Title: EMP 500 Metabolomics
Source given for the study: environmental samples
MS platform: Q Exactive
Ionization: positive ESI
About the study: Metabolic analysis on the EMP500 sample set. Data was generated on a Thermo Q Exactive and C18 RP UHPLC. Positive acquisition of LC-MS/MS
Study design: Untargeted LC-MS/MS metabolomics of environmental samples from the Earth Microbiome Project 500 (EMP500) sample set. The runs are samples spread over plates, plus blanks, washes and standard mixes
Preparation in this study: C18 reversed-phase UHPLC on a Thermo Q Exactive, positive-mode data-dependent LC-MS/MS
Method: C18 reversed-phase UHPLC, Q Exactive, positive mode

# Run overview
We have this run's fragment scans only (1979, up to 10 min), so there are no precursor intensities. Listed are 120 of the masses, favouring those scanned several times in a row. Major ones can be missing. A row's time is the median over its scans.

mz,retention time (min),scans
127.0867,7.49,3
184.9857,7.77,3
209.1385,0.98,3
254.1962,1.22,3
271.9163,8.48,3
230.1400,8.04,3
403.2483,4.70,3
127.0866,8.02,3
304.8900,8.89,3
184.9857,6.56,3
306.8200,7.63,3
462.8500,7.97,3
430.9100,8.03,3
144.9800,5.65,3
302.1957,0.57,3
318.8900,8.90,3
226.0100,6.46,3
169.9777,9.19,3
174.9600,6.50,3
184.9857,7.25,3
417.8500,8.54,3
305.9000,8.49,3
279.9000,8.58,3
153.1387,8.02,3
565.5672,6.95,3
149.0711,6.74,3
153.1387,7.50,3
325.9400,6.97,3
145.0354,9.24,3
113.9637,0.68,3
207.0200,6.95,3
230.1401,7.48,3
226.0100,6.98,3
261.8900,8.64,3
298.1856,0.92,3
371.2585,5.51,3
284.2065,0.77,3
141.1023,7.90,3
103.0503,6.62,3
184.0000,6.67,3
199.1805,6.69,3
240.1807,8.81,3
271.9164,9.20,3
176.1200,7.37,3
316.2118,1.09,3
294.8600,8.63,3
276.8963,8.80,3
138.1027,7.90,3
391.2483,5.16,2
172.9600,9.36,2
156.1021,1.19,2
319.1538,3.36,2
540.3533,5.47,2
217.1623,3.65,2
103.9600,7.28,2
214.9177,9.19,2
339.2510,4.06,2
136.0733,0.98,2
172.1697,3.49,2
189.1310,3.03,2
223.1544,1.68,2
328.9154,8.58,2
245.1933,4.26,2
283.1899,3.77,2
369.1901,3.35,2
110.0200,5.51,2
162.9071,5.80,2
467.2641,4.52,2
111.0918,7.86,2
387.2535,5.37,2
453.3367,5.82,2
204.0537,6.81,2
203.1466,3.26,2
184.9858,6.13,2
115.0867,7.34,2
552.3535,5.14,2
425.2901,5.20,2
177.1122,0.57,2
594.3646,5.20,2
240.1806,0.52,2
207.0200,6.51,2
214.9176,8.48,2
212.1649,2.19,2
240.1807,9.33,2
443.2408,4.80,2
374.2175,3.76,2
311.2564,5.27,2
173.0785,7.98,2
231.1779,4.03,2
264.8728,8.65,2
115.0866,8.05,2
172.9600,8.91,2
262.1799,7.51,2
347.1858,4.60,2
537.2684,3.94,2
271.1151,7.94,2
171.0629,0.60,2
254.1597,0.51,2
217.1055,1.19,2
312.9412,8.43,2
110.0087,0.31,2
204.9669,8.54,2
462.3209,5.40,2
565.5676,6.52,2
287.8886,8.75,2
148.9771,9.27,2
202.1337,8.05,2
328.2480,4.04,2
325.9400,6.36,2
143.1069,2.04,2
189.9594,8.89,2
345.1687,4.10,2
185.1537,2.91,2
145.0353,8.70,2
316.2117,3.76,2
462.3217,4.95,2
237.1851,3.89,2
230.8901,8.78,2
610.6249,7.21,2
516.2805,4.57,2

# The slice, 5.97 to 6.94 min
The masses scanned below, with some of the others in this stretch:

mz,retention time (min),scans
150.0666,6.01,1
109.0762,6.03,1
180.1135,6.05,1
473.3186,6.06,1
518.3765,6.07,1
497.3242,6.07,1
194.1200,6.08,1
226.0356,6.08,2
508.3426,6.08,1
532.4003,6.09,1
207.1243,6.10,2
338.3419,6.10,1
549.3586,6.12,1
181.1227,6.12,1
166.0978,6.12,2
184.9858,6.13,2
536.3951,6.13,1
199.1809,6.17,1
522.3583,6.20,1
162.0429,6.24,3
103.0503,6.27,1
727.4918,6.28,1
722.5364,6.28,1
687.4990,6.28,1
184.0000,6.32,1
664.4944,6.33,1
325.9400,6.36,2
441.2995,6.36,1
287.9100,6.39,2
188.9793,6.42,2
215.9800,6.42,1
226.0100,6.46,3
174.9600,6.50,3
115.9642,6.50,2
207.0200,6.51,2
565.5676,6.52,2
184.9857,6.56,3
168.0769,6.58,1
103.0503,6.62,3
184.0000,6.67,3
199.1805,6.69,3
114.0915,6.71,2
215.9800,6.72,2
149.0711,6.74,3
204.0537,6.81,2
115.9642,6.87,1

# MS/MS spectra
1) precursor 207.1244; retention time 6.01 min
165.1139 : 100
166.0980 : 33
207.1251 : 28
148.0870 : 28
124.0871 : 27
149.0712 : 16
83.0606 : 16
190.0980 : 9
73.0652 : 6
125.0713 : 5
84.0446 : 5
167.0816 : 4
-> The ion is C10H15N4O+.
Peak assignments: 73.0652 C4H9O+ loss of C6H6N4 | 83.0606 C4H7N2+ loss of C6H8N2O | 84.0446 C4H6NO+ loss of C6H9N3 | 124.0871 C6H10N3+ loss of C4H5NO | 125.0713 C6H9N2O+ loss of C4H6N2 | 148.0870 C8H10N3+ loss of C2H5NO | 149.0712 C8H9N2O+ loss of C2H6N2 | 165.1139 C8H13N4+ loss of C2H2O | 166.0980 C8H12N3O+ loss of C2H3N | 190.0980 C10H12N3O+ loss of NH3 | 207.1251 precursor

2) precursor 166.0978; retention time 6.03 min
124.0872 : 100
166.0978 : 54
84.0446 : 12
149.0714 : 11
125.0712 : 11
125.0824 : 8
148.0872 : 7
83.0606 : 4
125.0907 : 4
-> The ion is C8H12N3O+.
Peak assignments: 83.0606 C4H7N2+ loss of C4H5NO | 84.0446 C4H6NO+ loss of C4H6N2 | 124.0872 C6H10N3+ loss of C2H2O | 125.0712 C6H9N2O+ loss of C2H3N | 148.0872 C8H10N3+ loss of H2O | 149.0714 C8H9N2O+ loss of NH3 | 166.0978 precursor

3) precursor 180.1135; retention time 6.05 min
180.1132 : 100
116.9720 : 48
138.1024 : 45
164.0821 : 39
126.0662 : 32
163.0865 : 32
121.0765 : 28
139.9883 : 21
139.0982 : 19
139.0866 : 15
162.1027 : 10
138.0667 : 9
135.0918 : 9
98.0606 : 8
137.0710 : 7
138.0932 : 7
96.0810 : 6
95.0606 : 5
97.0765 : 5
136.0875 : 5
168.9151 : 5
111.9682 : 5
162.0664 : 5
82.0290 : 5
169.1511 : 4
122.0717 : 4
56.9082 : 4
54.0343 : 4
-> Best ion formula, uncertain: C9H14N3O+.
Peak assignments: 54.0343 C3H4N+ loss of C6H10N2O | 82.0290 C4H4NO+ loss of C5H10N2 | 95.0606 C5H7N2+ loss of C4H7NO | 96.0810 C6H10N+ loss of C3H4N2O | 97.0765 C5H9N2+ loss of C4H5NO | 98.0606 C5H8NO+ loss of C4H6N2 | 121.0765 C7H9N2+ loss of C2H5NO | 122.0717 C6H8N3+ loss of C3H6O | 126.0662 C5H8N3O+ loss of C4H6 | 135.0918 C8H11N2+ loss of CH3NO | 136.0875 C7H10N3+ loss of C2H4O | 137.0710 C7H9N2O+ loss of C2H5N | 138.0667 C6H8N3O+ loss of C3H6 | 138.1024 C7H12N3+ loss of C2H2O | 139.0866 C7H11N2O+ loss of C2H3N | 162.1027 C9H12N3+ loss of H2O | 163.0865 C9H11N2O+ loss of NH3 | 164.0821 C8H10N3O+ loss of CH4 | 180.1132 precursor

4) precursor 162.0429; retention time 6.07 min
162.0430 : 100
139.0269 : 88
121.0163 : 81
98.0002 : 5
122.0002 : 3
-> Likely calcium adduct ion: CaC2H10N4O2+.

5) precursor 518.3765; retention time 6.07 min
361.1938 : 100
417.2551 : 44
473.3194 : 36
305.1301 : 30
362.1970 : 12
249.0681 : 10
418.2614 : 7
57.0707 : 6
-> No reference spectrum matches. Tentative formulas, best first: C31H53NO3P+, score 0.45. Losses from the precursor: C2H7N to 473.3194. By mass alone: 57.0707 C4H9+.

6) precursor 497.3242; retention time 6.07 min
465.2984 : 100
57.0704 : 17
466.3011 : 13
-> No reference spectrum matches. No confident formula. Losses from the precursor: CH4O to 465.2984. By mass alone: 57.0704 C4H9+.

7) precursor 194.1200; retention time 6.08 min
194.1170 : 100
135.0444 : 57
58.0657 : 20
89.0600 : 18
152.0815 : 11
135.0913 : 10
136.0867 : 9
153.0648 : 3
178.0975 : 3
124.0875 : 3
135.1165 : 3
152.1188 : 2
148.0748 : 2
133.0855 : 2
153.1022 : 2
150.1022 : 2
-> Ion C11H16NO2+, likely [M+H]+ of C11H15NO2; structure open.
Peak assignments: 58.0657 C3H8N+ loss of C8H8O2 | 135.0444 C8H7O2+ loss of C3H9N | 135.1165 C10H15+ loss of CHNO2 | 148.0748 C9H10NO+ loss of C2H6O | 194.1170 precursor

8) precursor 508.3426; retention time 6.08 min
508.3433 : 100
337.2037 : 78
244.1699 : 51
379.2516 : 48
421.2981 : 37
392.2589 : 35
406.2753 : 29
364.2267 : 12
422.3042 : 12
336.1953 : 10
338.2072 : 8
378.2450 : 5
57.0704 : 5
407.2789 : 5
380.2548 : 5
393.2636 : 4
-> Ion C32H46NO4+, likely [M+H]+ of C32H45NO4; structure open.
Peak assignments: 57.0704 C4H9+ | 244.1699 C16H22NO+ | 336.1953 C22H26NO2+ loss of C10H20O2 | 337.2037 C22H27NO2+• | 364.2267 C24H30NO2+ loss of C8H16O2 | 378.2450 C25H32NO2+ loss of C7H14O2 | 379.2516 C25H33NO2+• | 392.2589 C26H34NO2+ loss of C6H12O2 | 406.2753 C27H36NO2+ loss of C5H10O2 | 421.2981 C28H39NO2+• | 508.3433 precursor

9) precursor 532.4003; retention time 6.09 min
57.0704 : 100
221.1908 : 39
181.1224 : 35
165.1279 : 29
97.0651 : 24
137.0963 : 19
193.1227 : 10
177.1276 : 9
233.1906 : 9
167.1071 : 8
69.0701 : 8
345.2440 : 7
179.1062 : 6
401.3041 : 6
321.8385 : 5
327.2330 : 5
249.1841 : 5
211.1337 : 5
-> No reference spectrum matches. Tentative formulas, best first: C32H54NO5+, score 0.76. Assuming C32H54NO5+: fragment formulas: 401.3041 C26H41O3+, 345.2440 C22H33O3+, 327.2330 C22H31O2+, 249.1841 C16H25O2+, 233.1906 C16H25O+, 221.1908 C15H25O+, 211.1337 C12H19O3+, 193.1227 C12H17O2+, 181.1224 C11H17O2+, 179.1062 C11H15O2+, 177.1276 C12H17O+, 167.1071 C10H15O2+, 165.1279 C11H17O+, 137.0963 C9H13O+, 97.0651 C6H9O+, 69.0701 C5H9+, 57.0704 C4H9+.

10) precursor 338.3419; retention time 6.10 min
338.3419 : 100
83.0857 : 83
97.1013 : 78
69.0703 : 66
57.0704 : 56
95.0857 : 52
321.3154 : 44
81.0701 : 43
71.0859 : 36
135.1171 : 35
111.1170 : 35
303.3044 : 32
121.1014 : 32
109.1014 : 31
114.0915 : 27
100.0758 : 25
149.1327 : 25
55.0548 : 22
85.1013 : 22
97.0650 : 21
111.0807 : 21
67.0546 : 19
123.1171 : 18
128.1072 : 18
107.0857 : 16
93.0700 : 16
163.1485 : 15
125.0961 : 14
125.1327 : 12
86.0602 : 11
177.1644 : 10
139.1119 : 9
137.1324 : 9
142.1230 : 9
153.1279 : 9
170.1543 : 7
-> Ion C22H44NO+, likely [M+H]+ of C22H43NO; structure open.
Peak assignments: 55.0548 C4H7+ | 57.0704 C4H9+ | 67.0546 C5H7+ | 69.0703 C5H9+ | 71.0859 C5H11+ | 81.0701 C6H9+ | 83.0857 C6H11+ | 85.1013 C6H13+ | 86.0602 C4H8NO+ | 93.0700 C7H9+ | 95.0857 C7H11+ | 97.0650 C6H9O+ | 97.1013 C7H13+ | 100.0758 C5H10NO+ | 107.0857 C8H11+ | 109.1014 C8H13+ | 111.0807 C7H11O+ | 111.1170 C8H15+ | 114.0915 C6H12NO+ | 121.1014 C9H13+ | 123.1171 C9H15+ | 125.0961 C8H13O+ | 125.1327 C9H17+ | 128.1072 C7H14NO+ | 135.1171 C10H15+ | 137.1324 C10H17+ | 139.1119 C9H15O+ loss of C13H29N | 142.1230 C8H16NO+ loss of C14H28 | 149.1327 C11H17+ | 153.1279 C10H17O+ loss of C12H27N | 163.1485 C12H19+ | 170.1543 C10H20NO+ loss of C12H24 | 177.1644 C13H21+ | 303.3044 C22H39+ loss of H2O + NH3 | 321.3154 C22H41O+ loss of NH3 | 338.3419 precursor

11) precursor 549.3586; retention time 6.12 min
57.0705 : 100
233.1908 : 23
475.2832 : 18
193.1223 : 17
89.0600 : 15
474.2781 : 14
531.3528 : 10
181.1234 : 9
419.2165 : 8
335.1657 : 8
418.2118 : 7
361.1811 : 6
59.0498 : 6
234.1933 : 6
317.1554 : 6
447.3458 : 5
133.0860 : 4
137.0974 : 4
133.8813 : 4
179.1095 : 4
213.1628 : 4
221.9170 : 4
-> Best ion formula, uncertain: C35H49O5+.
Peak assignments: 57.0705 C4H9+ | 59.0498 C3H7O+ | 181.1234 C11H17O2+ | 193.1223 C12H17O2+ | 233.1908 C16H25O+ | 317.1554 C22H21O2+ | 335.1657 C22H23O3+ | 361.1811 C24H25O3+ loss of C11H24O2 | 474.2781 C31H38O4+• | 475.2832 C31H39O4+ loss of C4H10O

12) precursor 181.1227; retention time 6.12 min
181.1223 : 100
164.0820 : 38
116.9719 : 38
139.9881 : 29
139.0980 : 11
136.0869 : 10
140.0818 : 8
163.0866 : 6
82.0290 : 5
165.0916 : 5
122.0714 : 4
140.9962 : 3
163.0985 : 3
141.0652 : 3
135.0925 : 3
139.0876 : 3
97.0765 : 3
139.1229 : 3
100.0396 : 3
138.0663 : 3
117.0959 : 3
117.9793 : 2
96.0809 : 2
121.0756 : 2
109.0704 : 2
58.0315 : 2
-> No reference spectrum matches. No confident formula. By mass alone: 139.1229 C8H15N2+, 139.0876 C7H11N2O+.

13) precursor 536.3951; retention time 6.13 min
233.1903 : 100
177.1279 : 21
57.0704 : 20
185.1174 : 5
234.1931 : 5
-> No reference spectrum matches. Tentative formulas, best first: C31H54NO6+, score 0.74. Assuming C31H54NO6+: fragment formulas: 233.1903 C16H25O+, 185.1174 C10H17O3+, 177.1279 C12H17O+, 57.0704 C4H9+.

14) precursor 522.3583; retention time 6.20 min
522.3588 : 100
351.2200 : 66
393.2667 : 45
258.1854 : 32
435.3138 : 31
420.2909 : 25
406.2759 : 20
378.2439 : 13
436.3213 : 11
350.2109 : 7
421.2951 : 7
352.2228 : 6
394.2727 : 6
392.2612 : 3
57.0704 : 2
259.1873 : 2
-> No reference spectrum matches. Tentative formulas, best first: C33H48NO4+, score 0.51. Assuming C33H48NO4+: peaks explained: 436.3213 C29H42NO2+, 420.2909 C28H38NO2+, 406.2759 C27H36NO2+, 392.2612 C26H34NO2+, 378.2439 C25H32NO2+, 350.2109 C23H28NO2+, 258.1854 C17H24NO+.

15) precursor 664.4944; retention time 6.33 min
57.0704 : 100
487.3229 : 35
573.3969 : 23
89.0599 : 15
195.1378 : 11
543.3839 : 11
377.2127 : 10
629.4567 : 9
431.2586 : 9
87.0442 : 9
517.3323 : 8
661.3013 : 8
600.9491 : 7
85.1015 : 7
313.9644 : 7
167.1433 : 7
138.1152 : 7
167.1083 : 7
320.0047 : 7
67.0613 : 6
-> Ion C42H66NO5+, likely [M+NH4]+ of C42H62O5; structure open.
Peak assignments: 57.0704 C4H9+ | 85.1015 C6H13+ | 87.0442 C4H7O2+ | 167.1433 C11H19O+ | 195.1378 C12H19O2+ | 377.2127 C25H29O3+ | 629.4567 C42H61O4+ loss of H2O + NH3

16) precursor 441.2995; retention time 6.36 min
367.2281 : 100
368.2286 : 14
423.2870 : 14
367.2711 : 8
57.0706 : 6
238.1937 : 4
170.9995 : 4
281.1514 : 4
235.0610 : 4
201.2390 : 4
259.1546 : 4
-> Best ion formula, uncertain: C28H41O4+.
Peak assignments: 57.0706 C4H9+ | 367.2281 C24H31O3+ loss of C4H10O | 423.2870 C28H39O3+ loss of H2O

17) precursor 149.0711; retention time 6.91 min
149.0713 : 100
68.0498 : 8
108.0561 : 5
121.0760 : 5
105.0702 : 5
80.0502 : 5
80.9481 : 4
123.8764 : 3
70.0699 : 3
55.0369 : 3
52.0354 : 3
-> The ion is C8H9N2O+.
Peak assignments: 68.0498 C4H6N+ loss of C4H3NO | 80.0502 C5H6N+ loss of C3H3NO | 108.0561 C7H8O+• | 121.0760 C7H9N2+ loss of CO | 149.0713 precursor

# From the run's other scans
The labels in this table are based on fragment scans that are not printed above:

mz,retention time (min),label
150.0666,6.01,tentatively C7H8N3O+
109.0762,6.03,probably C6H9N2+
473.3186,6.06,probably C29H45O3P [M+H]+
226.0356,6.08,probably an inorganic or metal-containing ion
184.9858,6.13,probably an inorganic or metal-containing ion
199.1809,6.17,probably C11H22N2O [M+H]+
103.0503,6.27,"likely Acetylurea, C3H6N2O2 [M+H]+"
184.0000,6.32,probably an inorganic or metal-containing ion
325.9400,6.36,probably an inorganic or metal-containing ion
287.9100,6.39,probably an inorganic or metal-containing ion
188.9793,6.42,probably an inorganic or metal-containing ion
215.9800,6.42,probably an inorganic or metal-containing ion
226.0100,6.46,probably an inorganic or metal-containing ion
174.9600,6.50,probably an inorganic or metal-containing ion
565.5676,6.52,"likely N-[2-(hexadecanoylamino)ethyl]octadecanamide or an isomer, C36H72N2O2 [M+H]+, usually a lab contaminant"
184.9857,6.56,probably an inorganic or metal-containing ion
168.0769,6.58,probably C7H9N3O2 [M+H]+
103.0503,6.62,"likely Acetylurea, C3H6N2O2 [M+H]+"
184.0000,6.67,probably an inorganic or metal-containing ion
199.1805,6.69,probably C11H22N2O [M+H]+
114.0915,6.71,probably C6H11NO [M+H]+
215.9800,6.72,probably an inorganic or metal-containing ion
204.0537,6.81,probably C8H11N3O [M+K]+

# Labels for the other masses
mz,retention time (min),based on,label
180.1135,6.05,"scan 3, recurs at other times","tentatively C9H14N3O+ (perhaps background, or a peak's tail)"
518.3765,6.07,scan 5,unknown
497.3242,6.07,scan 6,unknown
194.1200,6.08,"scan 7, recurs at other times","probably C11H15NO2 [M+H]+ (perhaps background, or a peak's tail)"
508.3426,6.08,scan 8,probably C32H45NO4 [M+H]+
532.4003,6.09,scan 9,unknown
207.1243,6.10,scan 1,C10H15N4O+
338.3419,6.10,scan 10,probably C22H43NO [M+H]+
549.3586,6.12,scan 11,tentatively C35H49O5+
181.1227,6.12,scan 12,unknown
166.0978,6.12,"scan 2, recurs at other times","C8H12N3O+ (perhaps background, or a peak's tail)"
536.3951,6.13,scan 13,unknown
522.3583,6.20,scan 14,unknown
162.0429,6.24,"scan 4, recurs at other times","probably a calcium adduct ion (perhaps background, or a peak's tail)"
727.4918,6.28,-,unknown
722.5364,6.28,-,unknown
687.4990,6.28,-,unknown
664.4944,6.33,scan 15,probably C42H62O5 [M+NH4]+
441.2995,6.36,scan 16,tentatively C28H41O4+
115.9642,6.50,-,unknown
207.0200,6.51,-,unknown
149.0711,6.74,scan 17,C8H9N2O+
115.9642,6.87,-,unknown